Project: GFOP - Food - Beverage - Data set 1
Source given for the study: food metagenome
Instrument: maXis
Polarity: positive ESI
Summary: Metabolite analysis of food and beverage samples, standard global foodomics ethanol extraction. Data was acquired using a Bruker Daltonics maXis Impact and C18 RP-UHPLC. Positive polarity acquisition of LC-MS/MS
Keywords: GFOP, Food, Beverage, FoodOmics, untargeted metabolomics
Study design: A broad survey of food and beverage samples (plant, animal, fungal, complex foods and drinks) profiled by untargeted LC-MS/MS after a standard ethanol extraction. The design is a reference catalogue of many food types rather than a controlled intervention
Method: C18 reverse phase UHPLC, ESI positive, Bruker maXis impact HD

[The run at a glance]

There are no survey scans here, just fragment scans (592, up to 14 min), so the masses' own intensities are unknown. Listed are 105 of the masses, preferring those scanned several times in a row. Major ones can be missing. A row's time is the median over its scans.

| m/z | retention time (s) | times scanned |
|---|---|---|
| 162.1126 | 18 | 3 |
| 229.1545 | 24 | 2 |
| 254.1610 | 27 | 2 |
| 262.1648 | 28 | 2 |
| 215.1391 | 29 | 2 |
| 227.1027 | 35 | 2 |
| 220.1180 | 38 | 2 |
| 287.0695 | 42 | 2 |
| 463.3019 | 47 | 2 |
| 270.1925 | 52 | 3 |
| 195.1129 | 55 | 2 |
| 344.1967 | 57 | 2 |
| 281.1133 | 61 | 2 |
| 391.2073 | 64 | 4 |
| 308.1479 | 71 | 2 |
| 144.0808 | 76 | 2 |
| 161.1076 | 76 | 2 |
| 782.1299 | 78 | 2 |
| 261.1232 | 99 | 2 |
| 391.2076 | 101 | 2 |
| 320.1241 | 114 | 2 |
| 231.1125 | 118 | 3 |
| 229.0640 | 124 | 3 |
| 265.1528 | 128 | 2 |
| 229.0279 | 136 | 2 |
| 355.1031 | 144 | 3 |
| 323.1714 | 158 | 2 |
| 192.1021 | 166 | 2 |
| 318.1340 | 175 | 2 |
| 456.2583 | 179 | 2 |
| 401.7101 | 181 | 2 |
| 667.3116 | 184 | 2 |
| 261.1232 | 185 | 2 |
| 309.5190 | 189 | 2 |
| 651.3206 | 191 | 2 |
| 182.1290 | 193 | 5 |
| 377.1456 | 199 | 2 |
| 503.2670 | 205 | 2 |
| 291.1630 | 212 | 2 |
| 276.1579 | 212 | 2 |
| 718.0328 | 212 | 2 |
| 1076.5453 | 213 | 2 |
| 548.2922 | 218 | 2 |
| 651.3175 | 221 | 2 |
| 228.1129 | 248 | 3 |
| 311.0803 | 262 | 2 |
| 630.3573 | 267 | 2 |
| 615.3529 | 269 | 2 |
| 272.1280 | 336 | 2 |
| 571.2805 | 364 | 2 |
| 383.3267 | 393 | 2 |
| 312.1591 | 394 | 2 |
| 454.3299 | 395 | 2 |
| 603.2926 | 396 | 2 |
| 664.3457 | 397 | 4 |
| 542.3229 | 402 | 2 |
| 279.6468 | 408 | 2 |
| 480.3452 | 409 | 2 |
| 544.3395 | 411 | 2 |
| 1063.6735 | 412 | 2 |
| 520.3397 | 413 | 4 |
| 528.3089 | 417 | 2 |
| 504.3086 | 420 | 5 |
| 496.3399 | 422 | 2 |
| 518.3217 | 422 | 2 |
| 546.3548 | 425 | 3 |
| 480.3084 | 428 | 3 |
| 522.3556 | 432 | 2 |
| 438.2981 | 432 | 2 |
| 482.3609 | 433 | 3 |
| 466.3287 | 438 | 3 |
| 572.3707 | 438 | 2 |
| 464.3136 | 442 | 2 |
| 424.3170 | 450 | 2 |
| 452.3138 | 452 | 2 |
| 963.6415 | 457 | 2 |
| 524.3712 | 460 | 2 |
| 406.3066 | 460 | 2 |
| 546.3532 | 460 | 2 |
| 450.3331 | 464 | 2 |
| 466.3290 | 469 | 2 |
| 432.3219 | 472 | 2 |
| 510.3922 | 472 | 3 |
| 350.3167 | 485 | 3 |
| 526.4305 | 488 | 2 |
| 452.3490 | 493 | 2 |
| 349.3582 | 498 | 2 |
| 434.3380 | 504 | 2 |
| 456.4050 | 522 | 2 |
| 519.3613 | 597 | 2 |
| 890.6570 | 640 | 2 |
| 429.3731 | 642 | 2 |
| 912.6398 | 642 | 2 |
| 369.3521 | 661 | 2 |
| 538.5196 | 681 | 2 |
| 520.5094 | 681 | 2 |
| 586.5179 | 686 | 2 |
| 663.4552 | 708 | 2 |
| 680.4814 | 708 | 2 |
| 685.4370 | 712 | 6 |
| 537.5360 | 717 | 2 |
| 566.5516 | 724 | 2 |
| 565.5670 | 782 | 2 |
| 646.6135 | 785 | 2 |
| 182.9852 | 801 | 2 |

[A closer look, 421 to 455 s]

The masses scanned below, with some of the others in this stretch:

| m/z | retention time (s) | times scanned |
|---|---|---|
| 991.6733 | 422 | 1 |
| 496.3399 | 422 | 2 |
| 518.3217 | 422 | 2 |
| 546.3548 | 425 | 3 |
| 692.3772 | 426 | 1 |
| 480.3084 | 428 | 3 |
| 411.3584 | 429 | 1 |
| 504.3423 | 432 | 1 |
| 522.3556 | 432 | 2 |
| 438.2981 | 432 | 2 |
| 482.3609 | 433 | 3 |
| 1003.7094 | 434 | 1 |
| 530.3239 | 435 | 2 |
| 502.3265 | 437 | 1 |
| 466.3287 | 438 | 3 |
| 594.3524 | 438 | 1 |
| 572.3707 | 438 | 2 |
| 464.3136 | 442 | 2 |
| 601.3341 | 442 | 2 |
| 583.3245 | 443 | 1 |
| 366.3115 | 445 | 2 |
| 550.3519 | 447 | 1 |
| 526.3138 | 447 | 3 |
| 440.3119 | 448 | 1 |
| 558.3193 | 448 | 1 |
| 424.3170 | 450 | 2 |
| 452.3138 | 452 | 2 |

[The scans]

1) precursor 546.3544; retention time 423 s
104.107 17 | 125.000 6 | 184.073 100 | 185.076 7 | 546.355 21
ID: lysophosphatidylcholine; LPC 20:3; C28H52NO7P; [M+H]+.
Peak formulas, by exact mass: 546.355: C28H53NO7P+ (precursor); 184.073: C5H15NO4P+; 125.000: C2H6O4P+; 104.107: C5H14NO+

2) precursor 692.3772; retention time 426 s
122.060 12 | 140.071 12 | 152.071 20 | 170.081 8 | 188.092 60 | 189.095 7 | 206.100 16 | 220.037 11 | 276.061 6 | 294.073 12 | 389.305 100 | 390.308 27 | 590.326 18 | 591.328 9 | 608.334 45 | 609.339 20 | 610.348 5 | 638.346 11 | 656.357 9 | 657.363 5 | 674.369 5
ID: Best ion formula, uncertain: C33H59NO12P+. This scan alone may not settle the call.
Peak formulas, by exact mass: 674.369: C33H57NO11P+ loss of H2O; 656.357: C33H55NO10P+ loss of 2 H2O; 638.346: C33H53NO9P+ loss of 3 H2O; 608.334: C32H51NO8P+; 591.328: C29H52O10P+ loss of C4H7NO2; 590.326: C32H49NO7P+; 389.305: C25H41O3+; 294.073: C10H17NO7P+; 220.037: C7H11NO5P+; 188.092: C8H14NO4+; 170.081: C8H12NO3+; 152.071: C8H10NO2+; 140.071: C7H10NO2+; 122.060: C7H8NO+

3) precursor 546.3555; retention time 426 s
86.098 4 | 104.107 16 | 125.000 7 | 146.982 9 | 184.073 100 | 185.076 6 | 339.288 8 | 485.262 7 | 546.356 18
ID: Likely the lipid LPC 20:3 (C28H52NO7P, [M+H]+).
Peak formulas, by exact mass: 546.356: C28H53NO7P+ (precursor); 184.073: C5H15NO4P+; 125.000: C2H6O4P+; 104.107: C5H14NO+

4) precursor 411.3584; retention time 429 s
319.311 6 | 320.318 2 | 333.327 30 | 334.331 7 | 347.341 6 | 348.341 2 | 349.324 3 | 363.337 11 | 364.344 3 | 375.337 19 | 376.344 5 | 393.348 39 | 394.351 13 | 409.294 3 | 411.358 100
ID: Best ion formula, uncertain: C24H47N2O3+.
Peak formulas, by exact mass: 411.358: C24H47N2O3+ (precursor); 393.348: C24H45N2O2+ loss of H2O; 376.344: C24H44N2O+•; 375.337: C24H43N2O+ loss of 2 H2O; 363.337: C23H43N2O+ loss of CH4O2; 347.341: C23H43N2+ loss of CH2O2 + H2O; 333.327: C22H41N2+ loss of C2H6O3; 319.311: C21H39N2+ loss of C3H8O3

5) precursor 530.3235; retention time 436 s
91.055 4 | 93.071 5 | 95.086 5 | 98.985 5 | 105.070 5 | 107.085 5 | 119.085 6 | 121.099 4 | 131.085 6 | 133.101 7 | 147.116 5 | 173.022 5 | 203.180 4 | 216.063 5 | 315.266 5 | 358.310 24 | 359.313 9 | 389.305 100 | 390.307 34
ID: lysophosphatidylethanolamine; LPE 22:4; C27H48NO7P; [M+H]+.
Peak formulas, by exact mass: 389.305: C25H41O3+ loss of C2H8NO4P; 358.310: C24H40NO+ loss of C3H9O6P; 216.063: C5H15NO6P+; 203.180: C15H23+; 173.022: C3H10O6P+; 147.116: C11H15+; 133.101: C10H13+; 131.085: C10H11+; 119.085: C9H11+; 107.085: C8H11+; 105.070: C8H9+; 98.985: H4O4P+; 95.086: C7H11+; 93.071: C7H9+

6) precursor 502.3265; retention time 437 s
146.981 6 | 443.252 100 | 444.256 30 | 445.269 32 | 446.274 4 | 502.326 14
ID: Ion formula C24H50NNaO6P+; adduct and structure open.

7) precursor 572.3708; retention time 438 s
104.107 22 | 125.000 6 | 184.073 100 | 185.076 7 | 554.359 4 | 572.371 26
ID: Fragments are those of a lysophosphatidylcholine. Mass fits LPC 22:4, C30H54NO7P, as [M+H]+. The chain is known only by its carbons and double bonds.
Peak formulas, by exact mass: 572.371: C30H55NO7P+ (precursor); 554.359: C30H53NO6P+ loss of H2O; 184.073: C5H15NO4P+; 125.000: C2H6O4P+; 104.107: C5H14NO+

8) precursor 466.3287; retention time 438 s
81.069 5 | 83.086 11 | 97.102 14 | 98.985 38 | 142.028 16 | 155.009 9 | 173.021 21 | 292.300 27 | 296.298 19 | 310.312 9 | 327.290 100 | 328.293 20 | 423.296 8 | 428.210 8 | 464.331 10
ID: C23H49NO6P+; most likely C23H48NO6P as [M+H]+. No structure assigned. Likely class: Glycerophospholipids. This scan alone may not settle the call.
Peak formulas, by exact mass: 327.290: C20H39O3+ loss of C3H10NO3P; 292.300: C20H38N+; 173.021: C3H10O6P+; 98.985: H4O4P+; 83.086: C6H11+; 81.069: C6H9+

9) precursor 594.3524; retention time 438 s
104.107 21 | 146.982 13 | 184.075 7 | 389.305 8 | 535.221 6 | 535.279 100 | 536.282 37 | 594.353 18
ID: Comes out with scan 7, and the two masses fit one molecule, C30H54NO7P, as [M+H]+ there and [M+Na]+ here. A weak lead: LPC 22:4, C30H54NO7P, [M+Na]+.
Peak formulas, by exact mass: 594.353: C30H54NNaO7P+ (precursor); 535.279: C27H45NaO7P+ loss of C3H9N; 389.305: C25H41O3+; 184.075: C12H10NO+; 146.982: C2H5NaO4P+; 104.107: C5H14NO+

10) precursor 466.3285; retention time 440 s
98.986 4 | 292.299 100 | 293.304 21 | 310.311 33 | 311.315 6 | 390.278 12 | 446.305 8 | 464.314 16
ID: Likely the lipid LPE O-18:1 (C23H48NO6P, [M+H]+).
Peak formulas, by exact mass: 390.278: C20H41NO4P+ loss of C3H8O2; 310.311: C20H40NO+ loss of C3H9O5P; 292.299: C20H38N+

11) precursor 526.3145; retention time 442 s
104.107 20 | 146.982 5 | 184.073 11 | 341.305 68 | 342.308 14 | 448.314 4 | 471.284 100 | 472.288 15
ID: Ion formula C24H49NO9P+; adduct and structure open.

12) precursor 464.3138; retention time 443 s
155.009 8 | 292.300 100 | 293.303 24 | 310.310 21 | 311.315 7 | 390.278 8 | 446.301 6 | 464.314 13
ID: C23H47NO6P+; most likely C23H46NO6P as [M+H]+. No structure assigned. Likely class: Glycerophospholipids.
Chance of each structure for C23H46NO6P [M+H]+: CCCCCC=CCC=CCCCCCCCCNCCOP(=O)(O)OCC(O)CO (in silico), p=14%; none of these, p=86%
Peak formulas, by exact mass: 464.314: C23H47NO6P+ (precursor); 390.278: C20H41NO4P+ loss of C3H6O2; 310.310: C20H40NO+ loss of C3H7O5P; 292.300: C20H38N+ loss of C3H9O6P

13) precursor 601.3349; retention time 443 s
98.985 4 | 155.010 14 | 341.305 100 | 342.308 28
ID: Likely the lipid LPI 18:0 (C27H53O12P, [M+H]+).
Peak formulas, by exact mass: 341.305: C21H41O3+; 155.010: C3H8O5P+; 98.985: H4O4P+

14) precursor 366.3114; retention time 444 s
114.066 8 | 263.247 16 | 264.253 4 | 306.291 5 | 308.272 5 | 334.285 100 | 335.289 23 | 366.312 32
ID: C21H40N3O2+; most likely C21H39N3O2 as [M+H]+. No structure assigned.
Peak formulas, by exact mass: 366.312: C21H40N3O2+ (precursor); 334.285: C20H36N3O+ loss of CH4O; 306.291: C19H36N3+ loss of C2H4O2; 114.066: C4H8N3O+

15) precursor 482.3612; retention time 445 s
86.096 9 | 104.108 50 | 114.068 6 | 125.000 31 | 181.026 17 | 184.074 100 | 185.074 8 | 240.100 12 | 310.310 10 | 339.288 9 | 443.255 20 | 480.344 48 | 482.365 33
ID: Likely the lipid LPC O-16:0 (C24H52NO6P, [M+H]+).
Peak formulas, by exact mass: 482.365: C24H53NO6P+ (precursor); 310.310: C20H40NO+; 240.100: C8H19NO5P+; 184.074: C5H15NO4P+; 181.026: C5H10O5P+; 125.000: C2H6O4P+; 104.108: C5H14NO+; 86.096: C5H12N+

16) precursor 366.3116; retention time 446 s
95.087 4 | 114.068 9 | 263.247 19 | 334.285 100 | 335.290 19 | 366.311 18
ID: C21H40N3O2+; most likely C21H39N3O2 as [M+H]+. No structure assigned.
Peak formulas, by exact mass: 366.311: C21H40N3O2+ (precursor); 334.285: C20H36N3O+ loss of CH4O

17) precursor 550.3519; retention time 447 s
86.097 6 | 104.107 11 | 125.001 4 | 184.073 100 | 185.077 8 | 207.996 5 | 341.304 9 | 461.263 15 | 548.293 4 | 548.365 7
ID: Small ions: 104.107 C5H14NO+, 86.097 C5H12N+.

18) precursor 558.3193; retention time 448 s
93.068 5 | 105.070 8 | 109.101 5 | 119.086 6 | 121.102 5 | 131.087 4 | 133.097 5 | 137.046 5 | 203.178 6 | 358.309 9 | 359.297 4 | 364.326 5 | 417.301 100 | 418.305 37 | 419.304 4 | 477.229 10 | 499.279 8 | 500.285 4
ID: Ion formula C28H49NO8P+; adduct and structure open. Likely class: Glycerophospholipids.
Peak formulas, by exact mass: 417.301: C26H41O4+ loss of C2H8NO4P; 131.087: C10H11+; 121.102: C9H13+; 119.086: C9H11+; 109.101: C8H13+; 105.070: C8H9+

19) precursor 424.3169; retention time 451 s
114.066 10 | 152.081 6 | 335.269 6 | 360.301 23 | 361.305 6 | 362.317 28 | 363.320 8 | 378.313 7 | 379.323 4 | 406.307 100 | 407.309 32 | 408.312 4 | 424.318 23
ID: C23H42N3O4+; most likely C23H41N3O4 as [M+H]+. No structure assigned.
Peak formulas, by exact mass: 424.318: C23H42N3O4+ (precursor); 406.307: C23H40N3O3+ loss of H2O; 378.313: C22H40N3O2+ loss of CH2O2; 362.317: C22H40N3O+ loss of CH2O3; 360.301: C22H38N3O+ loss of CH2O2 + H2O; 335.269: C20H35N2O2+ loss of C3H7NO2; 114.066: C4H8N3O+

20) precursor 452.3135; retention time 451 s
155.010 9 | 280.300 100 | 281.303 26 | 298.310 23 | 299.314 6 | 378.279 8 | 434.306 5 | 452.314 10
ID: A weak lead: LPE O-17:1, C22H46NO6P, [M+H]+.
Peak formulas, by exact mass: 452.314: C22H47NO6P+ (precursor); 378.279: C19H41NO4P+ loss of C3H6O2; 298.310: C19H40NO+ loss of C3H7O5P; 280.300: C19H38N+ loss of C3H9O6P; 155.010: C3H8O5P+

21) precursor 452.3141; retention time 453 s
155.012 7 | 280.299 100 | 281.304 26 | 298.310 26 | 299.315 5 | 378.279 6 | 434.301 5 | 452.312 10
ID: Ion formula C22H47NO6P+; adduct and structure open.

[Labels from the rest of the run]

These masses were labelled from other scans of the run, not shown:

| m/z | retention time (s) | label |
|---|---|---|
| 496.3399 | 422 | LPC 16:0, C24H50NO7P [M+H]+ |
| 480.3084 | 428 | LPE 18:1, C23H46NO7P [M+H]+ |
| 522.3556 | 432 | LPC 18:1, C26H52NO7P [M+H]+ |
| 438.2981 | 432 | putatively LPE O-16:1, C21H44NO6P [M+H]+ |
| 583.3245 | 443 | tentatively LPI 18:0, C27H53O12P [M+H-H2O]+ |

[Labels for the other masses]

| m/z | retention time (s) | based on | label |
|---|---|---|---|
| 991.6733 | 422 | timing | probably [2M+H]+ of the molecule that gives 496.3399 (LPC 16:0) |
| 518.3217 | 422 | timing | probably [M+Na]+ of the molecule that gives 496.3399 (LPC 16:0) |
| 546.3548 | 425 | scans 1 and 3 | LPC 20:3, C28H52NO7P [M+H]+ |
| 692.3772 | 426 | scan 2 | tentatively C33H59NO12P+ |
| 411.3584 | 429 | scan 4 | tentatively C24H47N2O3+ |
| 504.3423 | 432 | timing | probably [M+Na]+ of the molecule that gives 482.3609 (likely LPC O-16:0) |
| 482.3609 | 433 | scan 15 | likely LPC O-16:0, C24H52NO6P [M+H]+ |
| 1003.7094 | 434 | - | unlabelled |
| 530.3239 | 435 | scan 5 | LPE 22:4, C27H48NO7P [M+H]+ |
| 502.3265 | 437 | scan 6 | probably C24H50NNaO6P+ |
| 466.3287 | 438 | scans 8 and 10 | likely LPE O-18:1, C23H48NO6P [M+H]+ |
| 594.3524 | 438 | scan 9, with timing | probably [M+Na]+ of the molecule that gives 572.3707 (LPC 22:4) |
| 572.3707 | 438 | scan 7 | LPC 22:4, C30H54NO7P [M+H]+ |
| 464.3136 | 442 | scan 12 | probably C23H46NO6P [M+H]+ |
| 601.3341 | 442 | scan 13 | likely LPI 18:0, C27H53O12P [M+H]+ |
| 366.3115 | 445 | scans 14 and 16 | probably C21H39N3O2 [M+H]+ |
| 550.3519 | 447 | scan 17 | unlabelled |
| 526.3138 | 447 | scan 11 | probably C24H49NO9P+ |
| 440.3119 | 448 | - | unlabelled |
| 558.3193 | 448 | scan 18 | C28H49NO8P+ |
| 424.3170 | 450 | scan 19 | probably C23H41N3O4 [M+H]+ |
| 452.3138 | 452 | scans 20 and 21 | tentatively LPE O-17:1, C22H46NO6P [M+H]+ |

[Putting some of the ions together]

- At 422 s, 3 masses probably come from one molecule, LPC 16:0 (C24H50NO7P): 496.3399 [M+H]+, 518.3217 [M+Na]+ and 991.6733 [2M+H]+.
- At 433 s, 2 masses probably come from one molecule, likely LPC O-16:0 (C24H52NO6P): 482.3609 [M+H]+ and 504.3423 [M+Na]+.
- At 438 s, 2 masses probably come from one molecule, LPC 22:4 (C30H54NO7P): 572.3707 [M+H]+ and 594.3524 [M+Na]+.